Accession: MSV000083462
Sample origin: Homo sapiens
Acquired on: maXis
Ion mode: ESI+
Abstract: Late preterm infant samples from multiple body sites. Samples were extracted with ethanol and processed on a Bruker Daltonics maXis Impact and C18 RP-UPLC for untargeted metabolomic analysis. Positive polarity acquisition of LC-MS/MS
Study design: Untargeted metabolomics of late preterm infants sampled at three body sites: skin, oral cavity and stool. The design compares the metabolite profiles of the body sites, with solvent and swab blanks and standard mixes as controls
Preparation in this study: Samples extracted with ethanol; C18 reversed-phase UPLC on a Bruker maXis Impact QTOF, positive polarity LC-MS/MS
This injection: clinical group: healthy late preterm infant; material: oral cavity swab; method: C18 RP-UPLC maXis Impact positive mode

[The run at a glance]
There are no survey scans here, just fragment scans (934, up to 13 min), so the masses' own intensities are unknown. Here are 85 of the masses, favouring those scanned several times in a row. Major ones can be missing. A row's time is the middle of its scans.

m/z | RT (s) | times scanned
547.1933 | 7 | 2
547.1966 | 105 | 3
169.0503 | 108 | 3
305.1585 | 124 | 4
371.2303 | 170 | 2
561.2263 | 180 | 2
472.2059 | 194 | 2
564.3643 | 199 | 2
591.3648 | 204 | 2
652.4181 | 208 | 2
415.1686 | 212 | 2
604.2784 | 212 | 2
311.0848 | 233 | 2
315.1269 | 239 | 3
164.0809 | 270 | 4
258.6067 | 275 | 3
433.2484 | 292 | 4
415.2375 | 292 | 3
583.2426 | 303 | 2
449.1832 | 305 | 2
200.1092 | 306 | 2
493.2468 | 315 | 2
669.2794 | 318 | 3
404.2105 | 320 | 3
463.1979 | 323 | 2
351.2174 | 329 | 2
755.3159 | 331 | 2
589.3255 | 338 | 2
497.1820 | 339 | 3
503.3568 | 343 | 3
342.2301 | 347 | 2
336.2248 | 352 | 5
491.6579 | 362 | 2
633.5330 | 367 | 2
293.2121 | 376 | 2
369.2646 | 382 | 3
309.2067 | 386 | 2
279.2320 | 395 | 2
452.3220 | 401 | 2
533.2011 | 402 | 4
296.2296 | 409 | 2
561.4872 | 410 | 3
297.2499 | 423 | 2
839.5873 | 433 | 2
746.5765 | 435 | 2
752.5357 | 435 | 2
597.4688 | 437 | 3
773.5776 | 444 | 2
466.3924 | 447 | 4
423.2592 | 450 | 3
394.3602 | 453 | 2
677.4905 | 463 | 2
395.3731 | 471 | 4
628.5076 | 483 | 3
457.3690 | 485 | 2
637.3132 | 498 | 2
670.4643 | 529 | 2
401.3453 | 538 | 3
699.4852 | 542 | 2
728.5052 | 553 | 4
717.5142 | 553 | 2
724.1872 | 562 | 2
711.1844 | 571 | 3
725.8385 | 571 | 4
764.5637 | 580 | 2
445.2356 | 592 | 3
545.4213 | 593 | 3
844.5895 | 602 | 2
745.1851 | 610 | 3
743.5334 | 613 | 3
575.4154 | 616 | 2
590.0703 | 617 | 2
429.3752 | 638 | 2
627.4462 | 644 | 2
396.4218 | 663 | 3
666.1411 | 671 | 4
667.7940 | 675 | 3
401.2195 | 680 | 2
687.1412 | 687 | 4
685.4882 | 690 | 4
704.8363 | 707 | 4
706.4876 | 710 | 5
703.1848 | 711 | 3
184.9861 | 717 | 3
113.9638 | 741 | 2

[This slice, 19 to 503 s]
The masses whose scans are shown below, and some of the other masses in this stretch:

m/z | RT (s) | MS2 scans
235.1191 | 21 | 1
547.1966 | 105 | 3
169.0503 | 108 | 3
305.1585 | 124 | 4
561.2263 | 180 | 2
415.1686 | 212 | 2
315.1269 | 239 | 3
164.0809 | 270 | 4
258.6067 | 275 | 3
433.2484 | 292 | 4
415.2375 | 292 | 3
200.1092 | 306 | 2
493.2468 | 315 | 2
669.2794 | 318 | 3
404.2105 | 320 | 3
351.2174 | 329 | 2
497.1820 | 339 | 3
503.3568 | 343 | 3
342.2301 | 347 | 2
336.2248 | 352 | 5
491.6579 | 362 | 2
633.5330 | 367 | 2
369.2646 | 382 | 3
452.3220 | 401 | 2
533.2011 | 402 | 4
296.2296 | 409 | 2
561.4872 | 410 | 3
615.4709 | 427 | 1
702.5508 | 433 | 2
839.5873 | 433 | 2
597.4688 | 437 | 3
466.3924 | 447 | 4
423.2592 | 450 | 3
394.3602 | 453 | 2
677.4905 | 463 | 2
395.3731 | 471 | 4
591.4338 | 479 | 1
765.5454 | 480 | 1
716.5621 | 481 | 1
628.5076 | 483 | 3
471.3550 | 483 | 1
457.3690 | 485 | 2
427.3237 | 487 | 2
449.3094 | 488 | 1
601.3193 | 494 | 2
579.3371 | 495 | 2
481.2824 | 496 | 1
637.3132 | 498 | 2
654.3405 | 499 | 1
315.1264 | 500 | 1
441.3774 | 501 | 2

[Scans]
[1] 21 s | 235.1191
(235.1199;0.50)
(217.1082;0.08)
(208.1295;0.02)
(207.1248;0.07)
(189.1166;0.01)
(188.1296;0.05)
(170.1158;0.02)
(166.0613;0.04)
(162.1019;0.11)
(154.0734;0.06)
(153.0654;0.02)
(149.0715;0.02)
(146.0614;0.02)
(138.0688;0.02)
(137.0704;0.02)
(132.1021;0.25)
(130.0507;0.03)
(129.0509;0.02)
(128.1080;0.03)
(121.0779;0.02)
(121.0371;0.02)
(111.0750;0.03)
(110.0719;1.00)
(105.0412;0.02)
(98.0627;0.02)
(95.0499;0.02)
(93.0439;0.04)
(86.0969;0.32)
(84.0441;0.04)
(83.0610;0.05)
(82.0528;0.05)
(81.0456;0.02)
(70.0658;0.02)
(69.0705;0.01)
Ion formula C11H15N4O2+; adduct and structure open. Class: Carboxylic acids and derivatives.
Peaks: 83.0610: C4H7N2+; 84.0441: C4H6NO+; 86.0969: C5H12N+; 93.0439: C5H5N2+; 110.0719: C5H8N3+; 162.1019: C9H12N3+ loss of C2H3NO2; 166.0613: C7H8N3O2+ loss of C4H7N; 207.1248: C10H15N4O+ loss of CO; 217.1082: C11H13N4O+ loss of H2O; 235.1199: precursor

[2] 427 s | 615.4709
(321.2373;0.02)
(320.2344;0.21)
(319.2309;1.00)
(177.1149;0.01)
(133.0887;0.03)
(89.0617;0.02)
Ion formula C36H64NaO6+; adduct and structure open. Class: Fatty Acyls.
Peaks: 319.2309: C20H31O3+

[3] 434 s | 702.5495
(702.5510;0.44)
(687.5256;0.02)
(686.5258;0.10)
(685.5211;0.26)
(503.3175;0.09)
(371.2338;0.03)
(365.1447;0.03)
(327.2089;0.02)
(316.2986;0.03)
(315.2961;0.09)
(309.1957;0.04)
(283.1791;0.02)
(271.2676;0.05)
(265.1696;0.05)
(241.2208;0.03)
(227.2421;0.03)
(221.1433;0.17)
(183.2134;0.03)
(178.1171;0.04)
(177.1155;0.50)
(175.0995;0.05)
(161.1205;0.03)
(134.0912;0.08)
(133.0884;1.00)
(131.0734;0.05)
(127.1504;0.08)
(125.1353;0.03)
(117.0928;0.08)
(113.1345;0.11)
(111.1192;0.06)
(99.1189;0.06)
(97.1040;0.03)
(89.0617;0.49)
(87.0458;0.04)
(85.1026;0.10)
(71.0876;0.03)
Ion formula C35H76NO12+; adduct and structure open. Class: Organooxygen compounds.
Peaks: 85.1026: C6H13+; 87.0458: C4H7O2+; 89.0617: C4H9O2+; 99.1189: C7H15+; 111.1192: C8H15+; 113.1345: C8H17+; 117.0928: C6H13O2+; 127.1504: C9H19+; 133.0884: C6H13O3+; 271.2676: C17H35O2+; 685.5211: C35H73O12+ loss of NH3

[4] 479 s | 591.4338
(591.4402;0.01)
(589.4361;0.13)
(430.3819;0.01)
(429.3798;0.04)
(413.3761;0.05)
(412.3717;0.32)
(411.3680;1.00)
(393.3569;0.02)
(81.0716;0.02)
Likely formula C35H58O7 ([M+H]+, ion C35H59O7+). This scan alone may not settle the call.
Peaks: 411.3680: C29H47O+
Candidates for C35H58O7 [M+H]+, with the chance of each: CCC(CCC(C)C1CCC2C3C(=O)C=C4CC(OC5OC(CO)C(O)C(O)C5O)CCC4(C)C3CCC12C)C(C)C 38%; none of these 62%

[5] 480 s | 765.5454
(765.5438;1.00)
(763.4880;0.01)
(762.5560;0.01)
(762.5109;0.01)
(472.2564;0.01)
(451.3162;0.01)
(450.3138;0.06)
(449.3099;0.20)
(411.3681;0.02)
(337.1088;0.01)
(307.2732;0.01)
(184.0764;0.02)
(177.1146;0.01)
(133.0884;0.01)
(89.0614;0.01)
Best ion formula, uncertain: C42H79NaO8P+. This ion alone may not settle the call.

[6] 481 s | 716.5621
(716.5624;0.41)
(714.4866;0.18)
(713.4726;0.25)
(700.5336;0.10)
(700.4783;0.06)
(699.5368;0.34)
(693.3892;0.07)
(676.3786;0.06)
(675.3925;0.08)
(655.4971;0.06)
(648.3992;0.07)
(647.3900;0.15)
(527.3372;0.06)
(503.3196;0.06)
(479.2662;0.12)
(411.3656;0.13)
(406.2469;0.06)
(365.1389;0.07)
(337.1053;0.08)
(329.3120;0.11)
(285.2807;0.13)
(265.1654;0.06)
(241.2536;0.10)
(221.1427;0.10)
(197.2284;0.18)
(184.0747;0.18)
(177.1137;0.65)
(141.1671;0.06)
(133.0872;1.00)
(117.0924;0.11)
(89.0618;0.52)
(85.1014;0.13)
Best ion formula, uncertain: C36H78NO12+. This scan alone may not settle the call.
Peaks: 85.1014: C6H13+; 89.0618: C4H9O2+; 117.0924: C6H13O2+; 133.0872: C6H13O3+; 177.1137: C8H17O4+; 197.2284: C14H29+; 241.2536: C16H33O+; 265.1654: C12H25O6+; 285.2807: C18H37O2+; 655.4971: C34H71O11+ loss of C2H7NO; 699.5368: C36H75O12+ loss of NH3; 716.5624: precursor
Candidates for C36H74O12 [M+NH4]+, with the chance of each: CCCCCCCCCCCCCCOCCOCCOCCOCCOCCOCCOCCOCCOCCOCCOCCO 18%; none of these 82%

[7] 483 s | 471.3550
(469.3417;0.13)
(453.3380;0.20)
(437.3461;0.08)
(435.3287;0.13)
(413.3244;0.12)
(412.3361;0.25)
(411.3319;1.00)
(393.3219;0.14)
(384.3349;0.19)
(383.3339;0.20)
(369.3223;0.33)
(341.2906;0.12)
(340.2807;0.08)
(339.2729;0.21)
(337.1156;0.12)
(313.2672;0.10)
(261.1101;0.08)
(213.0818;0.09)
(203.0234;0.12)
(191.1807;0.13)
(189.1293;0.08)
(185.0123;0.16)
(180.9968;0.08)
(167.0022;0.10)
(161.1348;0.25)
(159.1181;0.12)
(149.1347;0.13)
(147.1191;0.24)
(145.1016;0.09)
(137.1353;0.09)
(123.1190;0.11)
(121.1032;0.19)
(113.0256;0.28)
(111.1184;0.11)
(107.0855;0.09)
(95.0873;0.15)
Best ion formula, uncertain: C29H47N2O3+. This scan alone may not settle the call.
Peaks: 95.0873: C7H11+; 107.0855: C8H11+; 111.1184: C8H15+; 113.0256: C5H5O3+; 121.1032: C9H13+; 123.1190: C9H15+; 145.1016: C11H13+; 147.1191: C11H15+; 149.1347: C11H17+; 159.1181: C12H15+; 161.1348: C12H17+; 189.1293: C13H17O+; 191.1807: C14H23+; 313.2672: C21H33N2+; 339.2729: C24H35O+; 383.3339: C27H43O+ loss of C2H4N2O2; 393.3219: C28H41O+ loss of CH6N2O2; 411.3319: C28H43O2+ loss of CH4N2O

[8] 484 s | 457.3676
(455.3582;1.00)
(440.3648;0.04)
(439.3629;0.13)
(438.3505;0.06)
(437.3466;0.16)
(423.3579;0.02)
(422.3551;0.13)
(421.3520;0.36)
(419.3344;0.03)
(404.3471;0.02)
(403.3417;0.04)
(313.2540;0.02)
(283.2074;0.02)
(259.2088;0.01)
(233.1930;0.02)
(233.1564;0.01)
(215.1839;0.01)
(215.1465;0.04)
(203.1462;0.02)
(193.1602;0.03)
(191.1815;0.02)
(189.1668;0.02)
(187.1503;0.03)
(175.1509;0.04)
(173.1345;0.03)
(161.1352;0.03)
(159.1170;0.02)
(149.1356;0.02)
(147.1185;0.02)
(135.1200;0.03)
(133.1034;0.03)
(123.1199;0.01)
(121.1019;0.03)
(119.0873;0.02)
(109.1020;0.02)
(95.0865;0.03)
Ranked ion formulas (unconfirmed): C30H49O3+, score 0.50. Under C30H49O3+: fragment formulas: 439.3629 C30H47O2+, 421.3520 C30H45O+, 175.1509 C13H19+.

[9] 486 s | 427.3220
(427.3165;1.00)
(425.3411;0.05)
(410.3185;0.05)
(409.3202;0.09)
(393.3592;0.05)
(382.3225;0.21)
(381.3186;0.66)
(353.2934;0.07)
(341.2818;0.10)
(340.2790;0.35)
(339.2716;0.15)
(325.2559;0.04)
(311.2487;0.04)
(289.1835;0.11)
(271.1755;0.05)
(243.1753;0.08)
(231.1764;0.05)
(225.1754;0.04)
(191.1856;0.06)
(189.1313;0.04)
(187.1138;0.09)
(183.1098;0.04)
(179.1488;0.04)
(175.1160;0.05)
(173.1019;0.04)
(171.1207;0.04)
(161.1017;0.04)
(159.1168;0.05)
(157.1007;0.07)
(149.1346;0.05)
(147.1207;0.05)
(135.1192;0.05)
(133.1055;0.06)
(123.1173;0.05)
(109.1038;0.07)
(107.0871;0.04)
Ranked ion formulas (unconfirmed): C28H43O3+, score 0.86. Under C28H43O3+: fragments: 381.3186 C27H41O+, 339.2716 C24H35O+, 325.2559 C23H33O+, 289.1835 C18H25O3+, 243.1753 C17H23O+, 231.1764 C16H23O+, 187.1138 C13H15O+, 159.1168 C12H15+, 157.1007 C12H13+, 149.1346 C11H17+, 135.1192 C10H15+, 123.1173 C9H15+, 107.0871 C8H11+. Neutral losses: CH2O2 to 381.3186.

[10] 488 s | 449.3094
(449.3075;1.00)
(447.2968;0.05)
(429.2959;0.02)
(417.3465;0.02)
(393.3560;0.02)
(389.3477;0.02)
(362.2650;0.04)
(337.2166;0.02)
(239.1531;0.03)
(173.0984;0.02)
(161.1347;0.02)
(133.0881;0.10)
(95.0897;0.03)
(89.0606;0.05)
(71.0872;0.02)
Likely formula C28H42O3 ([M+Na]+, ion C28H42NaO3+). This ion alone may not settle the call.
Peaks: 71.0872: C5H11+; 161.1347: C12H17+; 173.0984: C12H13O+; 449.3075: precursor

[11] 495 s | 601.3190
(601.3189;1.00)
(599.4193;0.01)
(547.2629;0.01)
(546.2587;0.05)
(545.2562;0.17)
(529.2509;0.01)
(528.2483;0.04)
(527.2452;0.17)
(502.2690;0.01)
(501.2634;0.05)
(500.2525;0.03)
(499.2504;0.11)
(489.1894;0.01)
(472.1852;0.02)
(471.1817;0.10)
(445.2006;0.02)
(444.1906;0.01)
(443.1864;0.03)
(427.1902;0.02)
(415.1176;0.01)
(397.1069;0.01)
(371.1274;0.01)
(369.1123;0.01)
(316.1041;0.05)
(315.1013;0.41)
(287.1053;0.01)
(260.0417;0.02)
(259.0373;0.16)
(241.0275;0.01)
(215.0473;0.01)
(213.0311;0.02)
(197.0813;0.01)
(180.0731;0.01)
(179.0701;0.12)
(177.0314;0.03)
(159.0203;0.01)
Likely formula C28H51O10P ([M+Na]+, ion C28H51NaO10P+). This scan alone may not settle the call.
Peaks: 427.1902: C19H33NaO7P+; 471.1817: C20H33NaO9P+; 527.2452: C24H41NaO9P+ loss of C4H10O; 545.2562: C24H43NaO10P+ loss of C4H8; 601.3189: precursor

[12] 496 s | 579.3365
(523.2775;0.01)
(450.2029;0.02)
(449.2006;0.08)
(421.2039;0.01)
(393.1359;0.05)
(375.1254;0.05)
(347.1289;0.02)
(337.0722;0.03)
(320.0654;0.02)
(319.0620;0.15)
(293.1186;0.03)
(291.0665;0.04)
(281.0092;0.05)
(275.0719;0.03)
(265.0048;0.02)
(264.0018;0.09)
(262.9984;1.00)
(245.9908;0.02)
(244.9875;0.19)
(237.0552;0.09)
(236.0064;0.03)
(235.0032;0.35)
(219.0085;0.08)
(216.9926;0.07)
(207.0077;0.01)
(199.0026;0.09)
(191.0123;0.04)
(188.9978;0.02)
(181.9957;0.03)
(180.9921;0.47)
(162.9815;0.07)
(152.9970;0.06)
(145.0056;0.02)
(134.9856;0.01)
Appears at about the same time as scan 11, and the two masses fit one molecule, C28H51O10P, as [M+Na]+ there and [M+H]+ here. The ion is then C28H52O10P+.

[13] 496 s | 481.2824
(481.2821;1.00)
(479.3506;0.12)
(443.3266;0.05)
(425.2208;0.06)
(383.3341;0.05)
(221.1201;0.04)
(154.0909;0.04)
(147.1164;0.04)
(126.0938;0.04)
Best ion formula, uncertain: C32H37N2O2+. This scan alone may not settle the call.

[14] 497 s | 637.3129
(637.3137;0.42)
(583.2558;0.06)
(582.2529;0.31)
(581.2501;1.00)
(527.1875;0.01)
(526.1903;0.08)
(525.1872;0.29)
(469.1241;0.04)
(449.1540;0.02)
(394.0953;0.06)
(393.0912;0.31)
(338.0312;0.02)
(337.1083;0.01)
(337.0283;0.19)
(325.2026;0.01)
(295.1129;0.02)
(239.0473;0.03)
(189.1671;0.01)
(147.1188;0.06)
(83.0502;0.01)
Ranked ion formulas (unconfirmed): C29H49O15+, score 0.19. Neutral losses: C4H8 to 581.2501.

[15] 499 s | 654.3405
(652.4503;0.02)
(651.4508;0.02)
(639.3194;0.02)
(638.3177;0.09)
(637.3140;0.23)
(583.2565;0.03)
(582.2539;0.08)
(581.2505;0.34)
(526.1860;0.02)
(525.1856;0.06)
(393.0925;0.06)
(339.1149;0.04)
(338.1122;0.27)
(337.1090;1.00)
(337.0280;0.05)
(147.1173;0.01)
Ranked ion formulas (unconfirmed): C33H53NO10P+, score 0.30; C35H48N3O9+, score 0.14. Neutral losses: NH3 to 637.3140.

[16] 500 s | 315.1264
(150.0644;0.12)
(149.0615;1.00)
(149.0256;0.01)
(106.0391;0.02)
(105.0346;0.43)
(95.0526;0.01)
[M+H]+ of C18H18O5; probably Diethylene glycol dibenzoate, O=C(OCCOCCOC(=O)c1ccccc1)c1ccccc1 or a near isomer.
Peaks: 105.0346: C7H5O+; 149.0615: C9H9O2+
Candidates for C18H18O5 [M+H]+, with the chance of each: Diethylene glycol dibenzoate, O=C(OCCOCCOC(=O)c1ccccc1)c1ccccc1 45%; none of these 55%

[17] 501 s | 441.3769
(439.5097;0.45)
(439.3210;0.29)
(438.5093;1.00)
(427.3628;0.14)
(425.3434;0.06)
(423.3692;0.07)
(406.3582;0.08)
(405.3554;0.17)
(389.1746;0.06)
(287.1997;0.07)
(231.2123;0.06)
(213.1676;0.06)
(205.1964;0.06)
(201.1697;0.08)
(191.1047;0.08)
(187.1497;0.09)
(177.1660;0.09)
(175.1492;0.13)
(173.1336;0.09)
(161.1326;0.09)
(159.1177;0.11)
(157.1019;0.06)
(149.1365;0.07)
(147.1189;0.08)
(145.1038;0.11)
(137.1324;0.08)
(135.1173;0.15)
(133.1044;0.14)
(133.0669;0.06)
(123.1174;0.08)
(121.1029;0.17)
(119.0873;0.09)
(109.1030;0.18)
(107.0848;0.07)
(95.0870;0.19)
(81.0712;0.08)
Ion formula C30H49O2+; adduct and structure open. This scan alone may not settle the call. Some main peaks are unassigned, so the spectrum may be mixed.

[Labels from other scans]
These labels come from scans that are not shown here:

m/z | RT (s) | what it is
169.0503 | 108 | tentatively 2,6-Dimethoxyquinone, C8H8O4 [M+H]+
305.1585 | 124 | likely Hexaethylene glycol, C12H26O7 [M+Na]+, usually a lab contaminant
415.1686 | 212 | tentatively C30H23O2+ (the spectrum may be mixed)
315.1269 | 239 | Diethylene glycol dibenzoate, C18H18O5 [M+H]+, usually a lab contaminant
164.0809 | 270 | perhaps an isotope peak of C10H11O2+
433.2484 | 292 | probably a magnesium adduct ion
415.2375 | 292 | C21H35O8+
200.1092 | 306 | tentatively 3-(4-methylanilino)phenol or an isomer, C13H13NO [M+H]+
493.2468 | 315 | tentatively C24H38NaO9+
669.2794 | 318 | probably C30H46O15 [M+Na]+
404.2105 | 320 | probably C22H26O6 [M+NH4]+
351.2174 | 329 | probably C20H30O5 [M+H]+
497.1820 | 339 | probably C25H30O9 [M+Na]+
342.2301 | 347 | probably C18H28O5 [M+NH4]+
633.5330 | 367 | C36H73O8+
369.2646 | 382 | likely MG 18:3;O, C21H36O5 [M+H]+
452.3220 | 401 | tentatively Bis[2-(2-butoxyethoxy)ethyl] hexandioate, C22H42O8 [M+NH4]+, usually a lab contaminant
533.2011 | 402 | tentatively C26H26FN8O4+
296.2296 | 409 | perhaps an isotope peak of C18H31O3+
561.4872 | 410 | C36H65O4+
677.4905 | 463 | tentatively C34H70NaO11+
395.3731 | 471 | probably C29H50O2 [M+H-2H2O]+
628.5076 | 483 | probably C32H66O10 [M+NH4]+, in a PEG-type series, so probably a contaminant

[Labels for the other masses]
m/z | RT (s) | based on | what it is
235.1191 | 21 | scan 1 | C11H15N4O2+
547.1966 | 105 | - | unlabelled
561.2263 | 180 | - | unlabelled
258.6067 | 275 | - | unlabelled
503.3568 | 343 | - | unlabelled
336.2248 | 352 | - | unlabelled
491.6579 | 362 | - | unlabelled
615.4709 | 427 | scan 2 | C36H64NaO6+
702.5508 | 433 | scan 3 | C35H76NO12+
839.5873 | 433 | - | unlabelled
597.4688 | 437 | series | probably an ethoxylated polymer, in a series 44.026 Da apart in neutral mass
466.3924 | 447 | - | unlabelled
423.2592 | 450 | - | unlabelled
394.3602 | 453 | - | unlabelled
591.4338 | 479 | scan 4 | probably C35H58O7 [M+H]+
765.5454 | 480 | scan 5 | tentatively C42H79NaO8P+
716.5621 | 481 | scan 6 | tentatively C36H78NO12+, in a PEG-type series, so probably a contaminant
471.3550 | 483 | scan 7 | tentatively C29H47N2O3+
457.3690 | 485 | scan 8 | unlabelled
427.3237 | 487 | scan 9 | unlabelled
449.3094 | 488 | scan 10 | probably C28H42O3 [M+Na]+
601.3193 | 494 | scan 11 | probably C28H51O10P [M+Na]+
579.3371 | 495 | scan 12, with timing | probably [M+H]+ of the molecule that gives 601.3193 (C28H51O10P)
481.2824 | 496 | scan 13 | tentatively C32H37N2O2+
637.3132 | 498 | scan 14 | unlabelled
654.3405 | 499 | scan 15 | unlabelled
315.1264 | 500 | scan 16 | likely Diethylene glycol dibenzoate or an isomer, C18H18O5 [M+H]+, usually a lab contaminant
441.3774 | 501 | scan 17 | probably C30H49O2+ (the spectrum may be mixed)

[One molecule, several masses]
- At 494 s, 2 masses probably come from one molecule, C28H51O10P: 601.3193 [M+Na]+ and 579.3371 [M+H]+.